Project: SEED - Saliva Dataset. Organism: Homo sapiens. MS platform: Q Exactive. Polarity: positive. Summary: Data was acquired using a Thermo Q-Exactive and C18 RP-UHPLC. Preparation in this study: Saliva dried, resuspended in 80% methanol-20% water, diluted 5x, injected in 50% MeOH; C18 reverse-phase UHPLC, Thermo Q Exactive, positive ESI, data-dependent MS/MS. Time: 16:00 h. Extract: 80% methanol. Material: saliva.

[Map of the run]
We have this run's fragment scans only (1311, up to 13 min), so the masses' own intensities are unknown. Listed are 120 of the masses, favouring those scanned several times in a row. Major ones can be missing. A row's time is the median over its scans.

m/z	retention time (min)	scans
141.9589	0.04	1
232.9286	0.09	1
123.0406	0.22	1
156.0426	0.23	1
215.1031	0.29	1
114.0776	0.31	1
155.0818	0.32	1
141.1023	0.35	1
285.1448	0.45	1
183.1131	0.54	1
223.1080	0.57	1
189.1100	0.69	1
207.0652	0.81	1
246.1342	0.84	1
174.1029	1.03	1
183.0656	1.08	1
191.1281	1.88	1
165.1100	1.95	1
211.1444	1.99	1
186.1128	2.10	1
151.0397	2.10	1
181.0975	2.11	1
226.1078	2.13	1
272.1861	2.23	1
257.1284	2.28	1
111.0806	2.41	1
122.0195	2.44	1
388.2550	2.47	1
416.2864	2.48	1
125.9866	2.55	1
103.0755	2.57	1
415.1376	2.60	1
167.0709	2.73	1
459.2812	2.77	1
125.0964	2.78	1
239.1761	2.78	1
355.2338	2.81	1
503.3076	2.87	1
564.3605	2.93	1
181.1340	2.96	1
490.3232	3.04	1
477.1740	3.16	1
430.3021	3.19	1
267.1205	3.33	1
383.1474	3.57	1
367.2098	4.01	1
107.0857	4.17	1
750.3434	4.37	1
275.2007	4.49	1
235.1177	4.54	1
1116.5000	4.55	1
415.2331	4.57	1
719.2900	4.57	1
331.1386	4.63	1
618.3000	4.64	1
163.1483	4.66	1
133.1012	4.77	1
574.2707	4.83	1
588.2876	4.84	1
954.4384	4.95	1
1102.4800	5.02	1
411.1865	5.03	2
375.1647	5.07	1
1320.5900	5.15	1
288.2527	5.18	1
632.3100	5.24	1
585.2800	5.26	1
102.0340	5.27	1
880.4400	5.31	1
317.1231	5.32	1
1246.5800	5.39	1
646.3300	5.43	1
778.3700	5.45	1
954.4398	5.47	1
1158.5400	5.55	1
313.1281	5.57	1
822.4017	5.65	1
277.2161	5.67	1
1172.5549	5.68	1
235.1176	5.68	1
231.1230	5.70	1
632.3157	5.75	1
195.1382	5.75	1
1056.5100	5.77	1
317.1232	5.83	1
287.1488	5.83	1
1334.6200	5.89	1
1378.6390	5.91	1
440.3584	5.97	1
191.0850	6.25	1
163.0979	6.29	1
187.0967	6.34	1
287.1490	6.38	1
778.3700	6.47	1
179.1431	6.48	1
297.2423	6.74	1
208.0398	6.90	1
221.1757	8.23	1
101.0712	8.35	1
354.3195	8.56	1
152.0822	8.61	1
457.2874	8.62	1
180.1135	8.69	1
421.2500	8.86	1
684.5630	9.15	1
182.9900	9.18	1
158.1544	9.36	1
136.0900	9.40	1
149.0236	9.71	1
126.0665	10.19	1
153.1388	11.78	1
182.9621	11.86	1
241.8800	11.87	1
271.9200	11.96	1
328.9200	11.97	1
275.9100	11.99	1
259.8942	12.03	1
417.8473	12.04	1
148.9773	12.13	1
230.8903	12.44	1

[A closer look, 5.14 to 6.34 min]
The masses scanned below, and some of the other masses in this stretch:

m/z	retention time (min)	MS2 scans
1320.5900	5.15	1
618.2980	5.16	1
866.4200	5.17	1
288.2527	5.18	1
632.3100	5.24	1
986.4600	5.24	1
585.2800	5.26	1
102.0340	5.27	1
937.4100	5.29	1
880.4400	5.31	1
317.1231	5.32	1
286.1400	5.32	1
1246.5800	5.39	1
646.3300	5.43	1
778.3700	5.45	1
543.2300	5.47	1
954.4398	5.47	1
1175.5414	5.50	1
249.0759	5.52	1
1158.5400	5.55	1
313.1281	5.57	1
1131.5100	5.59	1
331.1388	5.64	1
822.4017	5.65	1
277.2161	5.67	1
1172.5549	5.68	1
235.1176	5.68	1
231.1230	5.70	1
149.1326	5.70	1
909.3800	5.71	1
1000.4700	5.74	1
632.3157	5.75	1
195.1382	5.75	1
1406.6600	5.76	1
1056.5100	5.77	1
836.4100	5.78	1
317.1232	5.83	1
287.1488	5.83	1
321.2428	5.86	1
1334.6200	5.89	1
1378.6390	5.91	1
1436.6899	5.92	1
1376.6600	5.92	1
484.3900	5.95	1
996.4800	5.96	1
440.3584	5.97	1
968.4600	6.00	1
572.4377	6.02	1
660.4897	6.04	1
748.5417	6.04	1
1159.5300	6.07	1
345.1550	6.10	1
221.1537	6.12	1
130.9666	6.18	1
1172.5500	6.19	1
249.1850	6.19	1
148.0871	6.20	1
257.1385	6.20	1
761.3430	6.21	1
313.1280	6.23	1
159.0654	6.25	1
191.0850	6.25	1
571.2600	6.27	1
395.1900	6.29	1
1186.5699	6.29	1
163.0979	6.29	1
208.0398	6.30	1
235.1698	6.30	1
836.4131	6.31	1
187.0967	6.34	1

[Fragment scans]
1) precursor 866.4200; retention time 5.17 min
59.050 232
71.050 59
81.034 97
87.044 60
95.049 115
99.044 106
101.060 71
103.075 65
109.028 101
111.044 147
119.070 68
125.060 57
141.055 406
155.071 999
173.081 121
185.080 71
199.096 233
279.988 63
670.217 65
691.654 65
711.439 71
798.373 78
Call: Small ions: 141.055 C7H9O3+, 125.060 C7H9O2+, 119.070 C5H11O3+, 87.044 C4H7O2+, 71.050 C4H7O+, 59.050 C3H7O+.

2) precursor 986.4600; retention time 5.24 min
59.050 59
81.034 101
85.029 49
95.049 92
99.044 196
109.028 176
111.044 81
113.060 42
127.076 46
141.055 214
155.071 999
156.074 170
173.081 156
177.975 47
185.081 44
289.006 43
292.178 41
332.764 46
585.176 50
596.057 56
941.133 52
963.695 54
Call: Small ions: 155.071 C8H11O3+, 81.034 C5H5O+, 59.050 C3H7O+.

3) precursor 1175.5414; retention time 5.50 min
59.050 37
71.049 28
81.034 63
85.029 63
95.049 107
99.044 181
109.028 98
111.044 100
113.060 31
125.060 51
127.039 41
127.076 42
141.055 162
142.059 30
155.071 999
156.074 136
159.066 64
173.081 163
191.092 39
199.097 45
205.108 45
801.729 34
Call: Small ions: 125.060 C7H9O2+, 85.029 C4H5O2+, 81.034 C5H5O+.

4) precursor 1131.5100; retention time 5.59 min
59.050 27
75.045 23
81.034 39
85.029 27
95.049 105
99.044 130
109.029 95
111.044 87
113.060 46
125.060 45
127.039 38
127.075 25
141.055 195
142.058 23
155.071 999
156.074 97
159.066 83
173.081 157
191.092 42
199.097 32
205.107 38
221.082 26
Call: Small ions: 111.044 C6H7O2+, 95.049 C6H7O+.

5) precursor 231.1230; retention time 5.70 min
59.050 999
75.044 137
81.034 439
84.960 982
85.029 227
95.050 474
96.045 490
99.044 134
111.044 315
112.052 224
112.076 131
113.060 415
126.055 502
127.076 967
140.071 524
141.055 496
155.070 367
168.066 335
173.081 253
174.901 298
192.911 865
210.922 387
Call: The ion is C11H19O5+. This ion alone may not settle the call. (p = 0.95).
Peaks: 173.081 C8H13O4+ loss of C3H6O; 155.070 C8H11O3+ loss of C3H8O2; 141.055 C7H9O3+ loss of C4H10O2; 127.076 C7H11O2+; 113.060 C6H9O2+; 111.044 C6H7O2+; 99.044 C5H7O2+; 95.050 C6H7O+; 85.029 C4H5O2+; 81.034 C5H5O+; 75.044 C3H7O2+; 59.050 C3H7O+

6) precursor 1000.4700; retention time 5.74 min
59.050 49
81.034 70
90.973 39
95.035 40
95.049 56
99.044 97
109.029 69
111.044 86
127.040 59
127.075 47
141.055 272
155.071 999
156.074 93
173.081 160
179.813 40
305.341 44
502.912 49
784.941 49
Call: Small ions: 127.040 C6H7O3+, 109.029 C6H5O2+, 81.034 C5H5O+.

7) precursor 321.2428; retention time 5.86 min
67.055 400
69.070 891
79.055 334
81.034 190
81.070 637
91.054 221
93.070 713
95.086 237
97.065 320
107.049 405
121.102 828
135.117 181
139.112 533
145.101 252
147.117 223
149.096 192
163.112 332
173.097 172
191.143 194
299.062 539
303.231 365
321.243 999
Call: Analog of FA 18:4; mass difference +44.0262, +C2H4O. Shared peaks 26, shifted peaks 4. So [M+H]+ of C20H32O3. The link is tentative.
Peaks: 321.243 C20H33O3+ precursor; 303.231 C20H31O2+ loss of H2O; 191.143 C13H19O+; 163.112 C11H15O+; 149.096 C10H13O+; 147.117 C11H15+; 145.101 C11H13+; 139.112 C9H15O+; 135.117 C10H15+; 121.102 C9H13+; 97.065 C6H9O+; 95.086 C7H11+; 93.070 C7H9+; 91.054 C7H7+; 81.070 C6H9+; 81.034 C5H5O+; 79.055 C6H7+; 69.070 C5H9+; 67.055 C5H7+

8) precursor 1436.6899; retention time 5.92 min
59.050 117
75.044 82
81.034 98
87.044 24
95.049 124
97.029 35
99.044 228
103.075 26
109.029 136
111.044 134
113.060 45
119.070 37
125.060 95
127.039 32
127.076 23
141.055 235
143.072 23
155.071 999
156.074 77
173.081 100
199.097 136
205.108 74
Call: Small ions: 125.060 C7H9O2+, 95.049 C6H7O+, 81.034 C5H5O+, 75.044 C3H7O2+, 59.050 C3H7O+.

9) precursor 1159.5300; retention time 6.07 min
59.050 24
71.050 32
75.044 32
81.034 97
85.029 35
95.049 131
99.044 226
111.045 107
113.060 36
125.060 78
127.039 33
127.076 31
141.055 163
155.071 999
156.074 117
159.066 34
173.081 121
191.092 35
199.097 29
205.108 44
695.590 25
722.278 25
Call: Small ions: 155.071 C8H11O3+, 125.060 C7H9O2+, 111.045 C6H7O2+, 99.044 C5H7O2+, 81.034 C5H5O+.

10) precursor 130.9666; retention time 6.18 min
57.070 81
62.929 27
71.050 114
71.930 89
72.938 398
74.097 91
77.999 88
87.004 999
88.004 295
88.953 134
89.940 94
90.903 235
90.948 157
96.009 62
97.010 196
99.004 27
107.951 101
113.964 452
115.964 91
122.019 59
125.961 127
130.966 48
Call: Probably not a sample metabolite as such: iron adduct ion, FeC2H5NO2+. (p = 0.97)

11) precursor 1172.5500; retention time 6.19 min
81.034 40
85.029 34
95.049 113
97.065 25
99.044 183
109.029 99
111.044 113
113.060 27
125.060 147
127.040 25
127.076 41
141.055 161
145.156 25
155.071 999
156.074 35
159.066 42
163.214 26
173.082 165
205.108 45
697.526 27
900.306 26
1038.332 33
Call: Small ions: 125.060 C7H9O2+, 95.049 C6H7O+.

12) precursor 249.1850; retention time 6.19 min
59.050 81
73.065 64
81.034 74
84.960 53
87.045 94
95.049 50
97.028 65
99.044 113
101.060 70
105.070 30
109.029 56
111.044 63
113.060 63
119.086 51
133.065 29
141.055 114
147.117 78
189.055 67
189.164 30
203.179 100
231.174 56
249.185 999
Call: The ion is C16H25O2+. (p = 0.99).
Peaks: 249.185 C16H25O2+ precursor; 231.174 C16H23O+ loss of H2O; 203.179 C15H23+ loss of CH2O2; 189.164 C14H21+ loss of C2H4O2; 147.117 C11H15+; 133.065 C9H9O+; 119.086 C9H11+; 113.060 C6H9O2+; 111.044 C6H7O2+; 109.029 C6H5O2+; 105.070 C8H9+; 101.060 C5H9O2+; 99.044 C5H7O2+; 97.028 C5H5O2+; 95.049 C6H7O+; 87.045 C4H7O2+; 81.034 C5H5O+; 73.065 C4H9O+; 59.050 C3H7O+
Possible structures for C16H24O2 [M+H]+ (probability): CC1(C)CCCC2(C)C1=CCC1(C)OC(=O)CC12 (5%); C=C1CC2C(C)(C)CCCC2(C)C2C(=O)OCC12 (3%); CC1CCC2C3(C)COC(=O)C4(C)CCC12CC43 (3%); CC1CCC2CCC3=C(C(=O)O)CCC31C2(C)C (3%); not listed (86%)

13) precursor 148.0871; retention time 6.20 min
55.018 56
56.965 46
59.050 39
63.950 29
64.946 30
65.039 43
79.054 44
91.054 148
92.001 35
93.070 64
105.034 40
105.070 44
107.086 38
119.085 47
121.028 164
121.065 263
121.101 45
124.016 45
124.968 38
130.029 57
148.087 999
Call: The ion is C8H10N3+. A better scan would help confirm this.

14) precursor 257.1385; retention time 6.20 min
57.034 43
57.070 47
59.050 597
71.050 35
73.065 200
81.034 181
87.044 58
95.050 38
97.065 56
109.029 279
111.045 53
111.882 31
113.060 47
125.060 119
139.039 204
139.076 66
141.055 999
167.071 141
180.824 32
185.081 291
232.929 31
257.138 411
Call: Candidate ion formulas, none certain: C13H21O5+ 0.81. The first would be C13H20O5 as [M+H]+. If C13H21O5+: assigned product ions: 185.081 C9H13O4+, 167.071 C9H11O3+, 141.055 C7H9O3+, 139.076 C8H11O2+, 139.039 C7H7O3+, 125.060 C7H9O2+, 113.060 C6H9O2+, 111.045 C6H7O2+, 109.029 C6H5O2+, 97.065 C6H9O+, 87.044 C4H7O2+, 81.034 C5H5O+, 73.065 C4H9O+, 59.050 C3H7O+, 57.070 C4H9+, 57.034 C3H5O+.

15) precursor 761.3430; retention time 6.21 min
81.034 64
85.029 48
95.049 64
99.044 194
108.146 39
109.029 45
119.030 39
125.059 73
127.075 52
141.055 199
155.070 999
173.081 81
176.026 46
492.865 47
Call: Small ions: 95.049 C6H7O+, 81.034 C5H5O+.

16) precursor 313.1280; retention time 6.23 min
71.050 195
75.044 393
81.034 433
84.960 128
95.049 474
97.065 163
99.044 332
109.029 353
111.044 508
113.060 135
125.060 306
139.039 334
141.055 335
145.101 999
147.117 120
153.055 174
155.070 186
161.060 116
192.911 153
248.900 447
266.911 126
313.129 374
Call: Ion formula probably C15H21O7+. (p = 0.56).
Peaks: 313.129 C15H21O7+ precursor; 161.060 C10H9O2+; 155.070 C8H11O3+; 153.055 C8H9O3+; 147.117 C11H15+; 145.101 C11H13+; 141.055 C7H9O3+; 139.039 C7H7O3+; 125.060 C7H9O2+; 113.060 C6H9O2+; 111.044 C6H7O2+; 109.029 C6H5O2+; 99.044 C5H7O2+; 97.065 C6H9O+; 95.049 C6H7O+; 81.034 C5H5O+; 75.044 C3H7O2+; 71.050 C4H7O+

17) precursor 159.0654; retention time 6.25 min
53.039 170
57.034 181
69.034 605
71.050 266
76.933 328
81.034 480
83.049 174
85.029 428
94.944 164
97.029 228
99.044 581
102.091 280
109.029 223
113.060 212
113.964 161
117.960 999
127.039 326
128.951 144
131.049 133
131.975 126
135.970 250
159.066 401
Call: Likely formula C7H10O4 ([M+H]+, ion C7H11O4+). (p = 0.75).
Peaks: 159.066 C7H11O4+ precursor; 127.039 C6H7O3+ loss of CH4O; 113.060 C6H9O2+ loss of CH2O2; 109.029 C6H5O2+; 99.044 C5H7O2+ loss of C2H4O2; 97.029 C5H5O2+ loss of C2H6O2; 85.029 C4H5O2+ loss of C3H6O2; 83.049 C5H7O+ loss of C2H4O3; 81.034 C5H5O+ loss of C2H6O3; 71.050 C4H7O+ loss of C3H4O3; 69.034 C4H5O+ loss of C3H6O3; 57.034 C3H5O+; 53.039 C4H5+

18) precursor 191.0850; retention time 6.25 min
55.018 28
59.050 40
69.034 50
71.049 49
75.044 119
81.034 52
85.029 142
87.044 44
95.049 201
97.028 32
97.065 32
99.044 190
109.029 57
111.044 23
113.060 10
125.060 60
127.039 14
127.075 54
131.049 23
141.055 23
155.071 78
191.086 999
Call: Small ions: 87.044 C4H7O2+, 85.029 C4H5O2+, 75.044 C3H7O2+, 71.049 C4H7O+, 69.034 C4H5O+, 59.050 C3H7O+, 55.018 C3H3O+. Candidate ion formulas, none certain: C7H15N2O2S+ 0.47.

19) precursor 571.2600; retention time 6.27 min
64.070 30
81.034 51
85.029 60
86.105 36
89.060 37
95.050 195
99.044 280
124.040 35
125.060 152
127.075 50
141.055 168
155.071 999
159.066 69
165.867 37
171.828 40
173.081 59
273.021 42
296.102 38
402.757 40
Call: Likely formula C24H42O15 ([M+H]+, ion C24H43O15+). (p = 0.74).
Peaks: 173.081 C8H13O4+; 159.066 C7H11O4+; 155.071 C8H11O3+; 141.055 C7H9O3+; 127.075 C7H11O2+; 125.060 C7H9O2+; 99.044 C5H7O2+; 95.050 C6H7O+; 85.029 C4H5O2+; 81.034 C5H5O+
Possible structures for C24H44O16 [M+H-H2O]+ (probability): COCC1OC(OC2C(COC)OC(OC3C(COC)OC(O)C(OC)C3O)C(OC)C2O)C(OC)C(O)C1O (14%); COCC1OC(OC2C(COC)OC(OC3C(COC)OC(O)C(O)C3OC)C(O)C2OC)C(O)C(OC)C1O (6%); COC1C(O)OC(CO)C(OC2OC(CO)C(OC3OC(CO)C(O)C(OC)C3OC)C(OC)C2OC)C1OC (4%); not listed (76%)

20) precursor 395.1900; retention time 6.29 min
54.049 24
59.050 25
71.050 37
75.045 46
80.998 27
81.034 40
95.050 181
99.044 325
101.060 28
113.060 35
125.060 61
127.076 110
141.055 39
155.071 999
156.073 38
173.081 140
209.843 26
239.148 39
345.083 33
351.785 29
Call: Likely formula C17H30O10 ([M+H]+, ion C17H31O10+). (p = 0.79).
Peaks: 173.081 C8H13O4+; 155.071 C8H11O3+; 127.076 C7H11O2+; 125.060 C7H9O2+; 99.044 C5H7O2+; 95.050 C6H7O+; 75.045 C3H7O2+
Possible structures for C17H30O10 [M+H]+ (probability): COCC1OC(OC2C3COC(O3)C(OC)C2OC)C(OC)C(OC)C1O (in silico) (10%); COCC1OC(OC2C3COC(O3)C(O)C2OC)C(OC)C(OC)C1OC (in silico) (3%); COCC1OC(OC2C=C(OC)C(O)OC2CO)C(OC)C(OC)C1OC (3%); COCC1OC(OC2C3COC(O3)C(OC)C2OC)C(O)C(OC)C1OC (in silico) (3%); not listed (81%)

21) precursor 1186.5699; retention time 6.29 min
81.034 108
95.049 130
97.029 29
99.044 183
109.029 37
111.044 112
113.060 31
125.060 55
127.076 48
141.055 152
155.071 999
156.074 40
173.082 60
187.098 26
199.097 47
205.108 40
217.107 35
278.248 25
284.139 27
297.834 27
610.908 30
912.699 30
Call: Likely formula C25H44O15 ([2M+NH4]+, ion C50H92NO30+). This ion alone may not settle the call. (p = 0.77).
Peaks: 205.108 C9H17O5+; 199.097 C10H15O4+; 173.082 C8H13O4+; 155.071 C8H11O3+; 141.055 C7H9O3+; 127.076 C7H11O2+; 125.060 C7H9O2+; 111.044 C6H7O2+; 99.044 C5H7O2+; 95.049 C6H7O+; 81.034 C5H5O+

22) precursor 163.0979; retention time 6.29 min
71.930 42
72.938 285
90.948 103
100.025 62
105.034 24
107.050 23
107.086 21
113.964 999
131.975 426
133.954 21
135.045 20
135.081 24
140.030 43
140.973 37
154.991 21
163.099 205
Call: Ion formula probably C8H11N4+. The call may need more than this one scan. Some main peaks are unassigned, so the spectrum may be mixed.

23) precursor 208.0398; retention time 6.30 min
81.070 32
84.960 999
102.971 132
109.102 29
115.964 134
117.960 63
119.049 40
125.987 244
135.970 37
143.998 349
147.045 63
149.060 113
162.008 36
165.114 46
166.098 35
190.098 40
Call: Probably not a sample metabolite as such: calcium adduct ion, CaC7H10N3O2+. (p = 0.80)

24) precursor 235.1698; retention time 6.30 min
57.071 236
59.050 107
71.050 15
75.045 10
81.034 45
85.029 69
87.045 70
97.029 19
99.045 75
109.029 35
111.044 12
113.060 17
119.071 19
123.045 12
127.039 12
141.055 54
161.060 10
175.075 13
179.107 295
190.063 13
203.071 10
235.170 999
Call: Likely 3,5-Ditert-butyl-4-hydroxybenzaldehyde, CC(C)(C)c1cc(C=O)cc(C(C)(C)C)c1O (C15H22O2, [M+H]+). (p = 0.77).
Peaks: 235.170 C15H23O2+ precursor; 179.107 C11H15O2+ (*c1cc(C=O)cc(C(C)(C)C)c1O); 123.045 C7H7O2+; 113.060 C6H9O2+; 109.029 C6H5O2+; 99.045 C5H7O2+; 97.029 C5H5O2+; 87.045 C4H7O2+; 85.029 C4H5O2+; 81.034 C5H5O+; 71.050 C4H7O+; 59.050 C3H7O+; 57.071 C4H9+ (*C(C)(C)C)
Possible structures for C15H22O2 [M+H]+ (probability): 3,5-Ditert-butyl-4-hydroxybenzaldehyde, CC(C)(C)c1cc(C=O)cc(C(C)(C)C)c1O (77%); 3,5-Di-tert-butylsalicylaldehyde, CC(C)(C)c1cc(C=O)c(O)c(C(C)(C)C)c1 (12%); not listed (11%)

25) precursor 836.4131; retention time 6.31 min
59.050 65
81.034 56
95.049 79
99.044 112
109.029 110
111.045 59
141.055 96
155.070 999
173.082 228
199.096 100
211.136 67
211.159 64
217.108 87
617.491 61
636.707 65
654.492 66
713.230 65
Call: Small ions: 111.045 C6H7O2+, 99.044 C5H7O2+, 81.034 C5H5O+, 59.050 C3H7O+.

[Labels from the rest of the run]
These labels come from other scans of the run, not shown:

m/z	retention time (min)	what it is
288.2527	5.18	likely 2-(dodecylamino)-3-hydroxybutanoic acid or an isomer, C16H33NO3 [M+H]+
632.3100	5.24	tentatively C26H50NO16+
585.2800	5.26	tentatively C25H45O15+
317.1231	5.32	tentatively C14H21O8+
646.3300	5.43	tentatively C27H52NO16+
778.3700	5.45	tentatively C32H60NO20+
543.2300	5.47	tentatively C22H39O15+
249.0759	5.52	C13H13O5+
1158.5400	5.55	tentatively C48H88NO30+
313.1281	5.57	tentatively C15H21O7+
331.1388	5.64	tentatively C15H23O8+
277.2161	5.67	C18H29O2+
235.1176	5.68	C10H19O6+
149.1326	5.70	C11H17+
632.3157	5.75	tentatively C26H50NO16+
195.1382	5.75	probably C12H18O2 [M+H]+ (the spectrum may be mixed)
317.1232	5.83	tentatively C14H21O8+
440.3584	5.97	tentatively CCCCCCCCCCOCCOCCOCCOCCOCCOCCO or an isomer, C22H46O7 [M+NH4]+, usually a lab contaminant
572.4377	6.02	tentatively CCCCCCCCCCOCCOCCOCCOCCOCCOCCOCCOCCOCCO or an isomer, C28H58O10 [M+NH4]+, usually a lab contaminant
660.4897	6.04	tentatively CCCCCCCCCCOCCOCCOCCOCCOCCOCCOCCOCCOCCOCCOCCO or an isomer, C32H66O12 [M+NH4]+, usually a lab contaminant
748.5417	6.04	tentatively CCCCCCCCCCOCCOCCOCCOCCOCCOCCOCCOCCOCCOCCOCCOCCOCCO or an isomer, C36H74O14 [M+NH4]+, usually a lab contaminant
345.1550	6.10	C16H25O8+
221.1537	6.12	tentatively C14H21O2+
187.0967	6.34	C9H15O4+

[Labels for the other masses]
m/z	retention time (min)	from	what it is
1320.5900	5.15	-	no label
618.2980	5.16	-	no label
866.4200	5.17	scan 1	no label
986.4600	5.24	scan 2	no label
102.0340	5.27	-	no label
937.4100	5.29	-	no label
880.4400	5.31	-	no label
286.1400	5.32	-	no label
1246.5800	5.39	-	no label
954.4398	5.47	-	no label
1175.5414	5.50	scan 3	no label
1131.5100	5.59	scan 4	no label
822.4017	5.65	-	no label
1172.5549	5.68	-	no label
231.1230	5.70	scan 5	probably C11H19O5+
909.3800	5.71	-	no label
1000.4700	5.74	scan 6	no label
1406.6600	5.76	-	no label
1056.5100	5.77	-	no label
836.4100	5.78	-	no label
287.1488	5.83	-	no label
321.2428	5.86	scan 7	probably C20H32O3 [M+H]+
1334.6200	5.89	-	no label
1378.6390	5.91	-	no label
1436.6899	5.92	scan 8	no label
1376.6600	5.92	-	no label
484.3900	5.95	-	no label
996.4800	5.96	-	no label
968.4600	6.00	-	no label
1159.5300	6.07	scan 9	no label
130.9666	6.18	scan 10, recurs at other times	probably an iron adduct ion (perhaps background, or a peak's tail)
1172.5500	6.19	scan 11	no label
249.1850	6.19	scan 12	C16H25O2+
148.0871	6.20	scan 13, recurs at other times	probably C8H10N3+ (perhaps background, or a peak's tail)
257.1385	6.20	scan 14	no label
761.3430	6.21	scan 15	no label
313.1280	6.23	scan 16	tentatively C15H21O7+
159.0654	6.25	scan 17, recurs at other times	probably C7H10O4 [M+H]+ (perhaps background, or a peak's tail)
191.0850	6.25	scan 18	no label
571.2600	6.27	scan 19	probably C24H42O15 [M+H]+
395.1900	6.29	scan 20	probably C17H30O10 [M+H]+
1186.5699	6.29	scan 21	probably C25H44O15 [2M+NH4]+
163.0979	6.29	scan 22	tentatively C8H11N4+ (the spectrum may be mixed)
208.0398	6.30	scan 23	probably a calcium adduct ion
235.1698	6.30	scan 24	likely 3,5-Ditert-butyl-4-hydroxybenzaldehyde, C15H22O2 [M+H]+, usually a lab contaminant
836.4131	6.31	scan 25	no label